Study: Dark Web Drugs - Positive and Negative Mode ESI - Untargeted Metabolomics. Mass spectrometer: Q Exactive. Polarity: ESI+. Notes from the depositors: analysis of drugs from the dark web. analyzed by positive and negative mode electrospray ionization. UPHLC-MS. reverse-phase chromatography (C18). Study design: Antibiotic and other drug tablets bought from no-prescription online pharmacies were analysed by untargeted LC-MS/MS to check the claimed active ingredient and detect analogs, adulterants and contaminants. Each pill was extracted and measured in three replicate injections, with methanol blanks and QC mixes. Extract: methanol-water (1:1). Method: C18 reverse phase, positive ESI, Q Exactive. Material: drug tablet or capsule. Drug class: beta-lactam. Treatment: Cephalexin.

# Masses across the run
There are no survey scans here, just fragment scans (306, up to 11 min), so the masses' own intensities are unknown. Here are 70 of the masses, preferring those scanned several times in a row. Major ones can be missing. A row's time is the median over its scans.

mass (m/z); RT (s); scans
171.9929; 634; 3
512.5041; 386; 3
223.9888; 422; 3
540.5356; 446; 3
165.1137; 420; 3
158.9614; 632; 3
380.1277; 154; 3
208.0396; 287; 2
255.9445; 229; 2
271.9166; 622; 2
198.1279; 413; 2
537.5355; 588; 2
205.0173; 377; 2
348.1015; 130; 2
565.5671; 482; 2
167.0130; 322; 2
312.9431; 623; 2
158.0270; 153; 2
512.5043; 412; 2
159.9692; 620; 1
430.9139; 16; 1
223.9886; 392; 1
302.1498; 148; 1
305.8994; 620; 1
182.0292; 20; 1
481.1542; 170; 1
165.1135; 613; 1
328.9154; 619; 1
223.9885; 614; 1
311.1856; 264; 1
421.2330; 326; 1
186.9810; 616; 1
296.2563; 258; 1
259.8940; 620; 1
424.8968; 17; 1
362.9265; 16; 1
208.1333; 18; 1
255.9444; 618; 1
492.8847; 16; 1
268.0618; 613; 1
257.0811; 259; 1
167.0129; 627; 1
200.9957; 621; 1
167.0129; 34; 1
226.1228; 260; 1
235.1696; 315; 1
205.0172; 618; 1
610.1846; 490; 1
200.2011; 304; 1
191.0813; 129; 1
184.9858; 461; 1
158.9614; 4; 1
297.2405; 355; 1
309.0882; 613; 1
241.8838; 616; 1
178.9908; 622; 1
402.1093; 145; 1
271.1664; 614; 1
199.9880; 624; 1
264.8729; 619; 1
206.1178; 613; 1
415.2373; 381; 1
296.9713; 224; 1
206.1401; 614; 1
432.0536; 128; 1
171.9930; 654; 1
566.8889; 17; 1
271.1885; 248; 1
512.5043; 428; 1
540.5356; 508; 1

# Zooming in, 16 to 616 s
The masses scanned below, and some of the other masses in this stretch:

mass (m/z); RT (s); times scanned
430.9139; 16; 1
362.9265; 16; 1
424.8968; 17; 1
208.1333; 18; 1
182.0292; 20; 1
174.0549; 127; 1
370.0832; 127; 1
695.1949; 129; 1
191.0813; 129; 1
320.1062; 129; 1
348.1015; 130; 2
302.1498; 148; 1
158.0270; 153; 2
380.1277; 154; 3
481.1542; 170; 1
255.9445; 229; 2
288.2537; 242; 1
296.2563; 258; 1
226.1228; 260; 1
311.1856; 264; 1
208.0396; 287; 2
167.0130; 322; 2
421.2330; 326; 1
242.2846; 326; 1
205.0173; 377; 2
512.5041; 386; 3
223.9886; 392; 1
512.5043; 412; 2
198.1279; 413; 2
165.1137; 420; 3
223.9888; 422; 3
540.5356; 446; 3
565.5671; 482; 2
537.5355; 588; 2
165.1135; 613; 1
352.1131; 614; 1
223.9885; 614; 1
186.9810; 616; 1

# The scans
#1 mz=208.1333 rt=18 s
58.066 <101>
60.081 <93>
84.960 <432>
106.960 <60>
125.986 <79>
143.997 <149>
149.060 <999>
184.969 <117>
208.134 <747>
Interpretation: The ion is C12H18NO2+. Confidence 1.00.
Fragment ions:
58.066 C3H8N+
60.081 C3H10N+
149.060 C9H9O2+
208.134 C12H18NO2+ (precursor)

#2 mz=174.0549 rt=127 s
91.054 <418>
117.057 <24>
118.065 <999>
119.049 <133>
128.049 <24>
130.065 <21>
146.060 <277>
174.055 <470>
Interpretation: The ion is C10H8NO2+. Confidence 1.00.
Fragment ions:
91.054 C7H7+
118.065 C8H8N+
119.049 C8H7O+
146.060 C9H8NO+
174.055 C10H8NO2+ (precursor)

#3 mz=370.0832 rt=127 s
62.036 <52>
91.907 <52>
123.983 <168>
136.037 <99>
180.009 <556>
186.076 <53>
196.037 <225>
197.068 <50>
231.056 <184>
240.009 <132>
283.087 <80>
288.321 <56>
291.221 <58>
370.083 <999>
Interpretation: Ion C16H17N3NaO4S+, likely [M+Na]+ of C16H17N3O4S; structure open. Confidence 0.96. Class: Lactams.
Fragment ions:
123.983 C3H3NNaOS+
136.037 C5H7NNaO2+
186.076 C8H12NO4+
196.037 C10H7NNaO2+
197.068 C10H10N2NaO+
240.009 C11H7NNaO2S+
283.087 C14H16N2NaOS+
370.083 C16H17N3NaO4S+ (precursor)

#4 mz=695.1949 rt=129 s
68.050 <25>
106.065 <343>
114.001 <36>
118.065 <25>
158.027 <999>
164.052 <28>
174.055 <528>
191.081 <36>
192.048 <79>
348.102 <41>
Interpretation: The ion is C32H35N6O8S2+. Confidence 0.98. Class: Lactams.
Fragment ions:
106.065 C7H8N+
158.027 C6H8NO2S+
174.055 C10H8NO2+
192.048 C10H10NOS+

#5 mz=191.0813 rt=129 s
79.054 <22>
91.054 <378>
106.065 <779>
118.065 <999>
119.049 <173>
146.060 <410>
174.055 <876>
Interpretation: The ion is C10H11N2O2+. Confidence 1.00.
Fragment ions:
91.054 C7H7+
106.065 C7H8N+
118.065 C8H8N+
119.049 C8H7O+
146.060 C9H8NO+
174.055 C10H8NO2+

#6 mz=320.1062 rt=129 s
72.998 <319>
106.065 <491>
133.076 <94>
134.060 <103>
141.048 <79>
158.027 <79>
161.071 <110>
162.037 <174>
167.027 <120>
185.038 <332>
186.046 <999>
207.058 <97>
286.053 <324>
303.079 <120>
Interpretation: Ion C15H18N3O3S+, likely [M+H]+ of C15H17N3O3S; structure open. Confidence 0.88.
Fragment ions:
106.065 C7H8N+
133.076 C8H9N2+
134.060 C8H8NO+
141.048 C6H9N2S+
158.027 C6H8NO2S+
161.071 C9H9N2O+
162.037 C9H8NS+
167.027 C7H7N2OS+
185.038 C7H9N2O2S+
186.046 C7H10N2O2S+•
207.058 C10H11N2OS+
303.079 C15H15N2O3S+

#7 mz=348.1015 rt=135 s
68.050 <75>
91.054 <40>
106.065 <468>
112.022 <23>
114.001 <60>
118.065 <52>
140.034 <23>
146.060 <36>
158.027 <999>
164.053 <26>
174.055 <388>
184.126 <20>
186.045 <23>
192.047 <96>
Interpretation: Comes out with scan 3, and together they fit one molecule, C16H17N3O4S, as [M+Na]+ there and [M+H]+ here. The ion is then C16H18N3O4S+.
Fragment ions:
68.050 C4H6N+
106.065 C7H8N+
114.001 C4H4NOS+
118.065 C8H8N+
158.027 C6H8NO2S+
174.055 C10H8NO2+
192.047 C10H10NOS+

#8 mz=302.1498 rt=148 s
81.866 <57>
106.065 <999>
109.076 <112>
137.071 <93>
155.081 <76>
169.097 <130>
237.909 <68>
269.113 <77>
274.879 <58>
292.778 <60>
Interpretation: Ion formula probably C16H20N3O3+. Confidence 0.70.
Fragment ions:
106.065 C7H8N+
109.076 C6H9N2+
137.071 C7H9N2O+
155.081 C7H11N2O2+
169.097 C8H13N2O2+

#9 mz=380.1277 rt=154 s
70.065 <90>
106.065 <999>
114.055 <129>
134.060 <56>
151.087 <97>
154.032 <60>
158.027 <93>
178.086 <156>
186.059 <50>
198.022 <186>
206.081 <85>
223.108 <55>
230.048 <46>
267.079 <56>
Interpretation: Ion C17H22N3O5S+, likely [M+H]+ of C17H21N3O5S; structure open. Confidence 0.97. Class: Carboxylic acids and derivatives.
Fragment ions:
70.065 C4H8N+
106.065 C7H8N+
114.055 C5H8NO2+
134.060 C8H8NO+
151.087 C8H11N2O+
154.032 C7H8NOS+
158.027 C6H8NO2S+
178.086 C10H12NO2+
186.059 C8H12NO2S+
198.022 C8H8NO3S+
206.081 C11H12NO3+
223.108 C11H15N2O3+
230.048 C9H12NO4S+
267.079 C12H15N2O3S+
Ranked candidates for C17H21N3O5S [M+H]+:
COC(=O)C(NC(=O)C(N)c1ccccc1)C1NC(C(=O)O)=C(C)CS1 (in silico), p=0.07
COC1(NC(=O)C(N)c2ccccc2)C(=O)N2C(C(=O)O)C(C)(C)SC21, p=0.06
none of these, p=0.87

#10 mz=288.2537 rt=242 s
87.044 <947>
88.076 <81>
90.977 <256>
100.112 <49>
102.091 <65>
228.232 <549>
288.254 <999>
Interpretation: Ion C16H34NO3+, likely [M+H]+ of C16H33NO3; structure open. Confidence 0.94.
Fragment ions:
87.044 C4H7O2+
88.076 C4H10NO+
100.112 C6H14N+
102.091 C5H12NO+
228.232 C14H30NO+
288.254 C16H34NO3+ (precursor)
Ranked candidates for C16H33NO3 [M+H]+:
CCCCCCCCCCN(CCO)CCOC(C)=O (in silico), p=0.20
none of these, p=0.80

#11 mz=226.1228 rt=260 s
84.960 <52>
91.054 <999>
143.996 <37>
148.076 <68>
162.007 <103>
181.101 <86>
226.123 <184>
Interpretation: The ion is C15H16NO+. Confidence 1.00.
Fragment ions:
91.054 C7H7+
148.076 C9H10NO+
181.101 C14H13+
226.123 C15H16NO+ (precursor)

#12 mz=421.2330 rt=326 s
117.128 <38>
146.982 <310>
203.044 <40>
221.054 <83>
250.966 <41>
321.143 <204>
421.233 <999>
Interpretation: Ion C18H39NaO7P+, likely [M+Na]+ of C18H39O7P; structure open. Confidence 0.99. Class: Organic phosphoric acids and derivatives.
Fragment ions:
146.982 C2H5NaO4P+
203.044 C6H13NaO4P+
221.054 C6H15NaO5P+
321.143 C12H27NaO6P+
421.233 C18H39NaO7P+ (precursor)
Ranked candidates for C18H39O7P [M+Na]+:
Tri(butoxyethyl)phosphate, CCCCOCCOP(=O)(OCCOCCCC)OCCOCCCC, p=0.17
none of these, p=0.83

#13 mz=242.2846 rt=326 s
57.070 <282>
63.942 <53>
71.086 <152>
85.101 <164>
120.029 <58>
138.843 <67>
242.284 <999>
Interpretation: The ion is C16H36N+. Confidence 1.00. Class: Organonitrogen compounds.
Fragment ions:
57.070 C4H9+
71.086 C5H11+
85.101 C6H13+
242.284 C16H36N+ (precursor)

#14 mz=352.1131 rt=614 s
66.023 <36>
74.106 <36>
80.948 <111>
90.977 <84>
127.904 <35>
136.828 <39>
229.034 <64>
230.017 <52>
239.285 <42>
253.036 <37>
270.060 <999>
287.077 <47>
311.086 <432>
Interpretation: Formula only (level 4): ion C16H19FN3O3S+; adduct uncertain.
Fragment ions:
229.034 C10H10FO3S+
270.060 C12H13FNO3S+
311.086 C14H16FN2O3S+

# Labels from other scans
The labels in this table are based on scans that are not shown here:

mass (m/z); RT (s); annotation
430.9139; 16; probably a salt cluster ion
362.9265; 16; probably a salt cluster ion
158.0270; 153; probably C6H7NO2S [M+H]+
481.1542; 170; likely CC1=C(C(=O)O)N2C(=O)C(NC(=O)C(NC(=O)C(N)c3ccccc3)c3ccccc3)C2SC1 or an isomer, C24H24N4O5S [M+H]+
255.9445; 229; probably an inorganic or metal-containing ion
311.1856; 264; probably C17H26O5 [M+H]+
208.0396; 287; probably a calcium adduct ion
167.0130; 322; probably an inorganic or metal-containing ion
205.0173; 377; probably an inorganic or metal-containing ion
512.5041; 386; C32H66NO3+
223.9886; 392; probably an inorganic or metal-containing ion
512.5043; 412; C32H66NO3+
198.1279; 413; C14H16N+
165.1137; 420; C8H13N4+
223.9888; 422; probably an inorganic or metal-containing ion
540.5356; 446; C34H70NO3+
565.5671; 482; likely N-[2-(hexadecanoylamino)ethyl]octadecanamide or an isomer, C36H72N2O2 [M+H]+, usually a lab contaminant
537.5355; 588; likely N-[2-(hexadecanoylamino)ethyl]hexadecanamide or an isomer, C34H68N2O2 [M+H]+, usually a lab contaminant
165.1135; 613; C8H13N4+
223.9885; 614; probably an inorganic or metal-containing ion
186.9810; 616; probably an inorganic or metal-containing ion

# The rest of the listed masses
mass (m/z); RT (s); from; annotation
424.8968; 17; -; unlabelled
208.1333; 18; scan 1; C12H18NO2+
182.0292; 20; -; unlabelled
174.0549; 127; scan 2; C10H8NO2+
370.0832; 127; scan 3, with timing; probably [M+Na]+ of the molecule that gives 348.1015 (C16H17N3O4S)
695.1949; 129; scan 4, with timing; probably [2M+H]+ of the molecule that gives 348.1015 (C16H17N3O4S)
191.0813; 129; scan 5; C10H11N2O2+
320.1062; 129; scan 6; probably C15H17N3O3S [M+H]+
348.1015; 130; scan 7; probably C16H17N3O4S [M+H]+
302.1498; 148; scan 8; tentatively C16H20N3O3+
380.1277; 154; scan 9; probably C17H21N3O5S [M+H]+
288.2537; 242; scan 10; probably C16H33NO3 [M+H]+
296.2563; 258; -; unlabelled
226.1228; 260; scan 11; C15H16NO+
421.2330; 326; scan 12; probably C18H39O7P [M+Na]+
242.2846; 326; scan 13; C16H36N+
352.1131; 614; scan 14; C16H19FN3O3S+

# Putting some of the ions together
- At 130 s, 3 masses probably come from one molecule, C16H17N3O4S: 348.1015 [M+H]+, 370.0832 [M+Na]+ and 695.1949 [2M+H]+.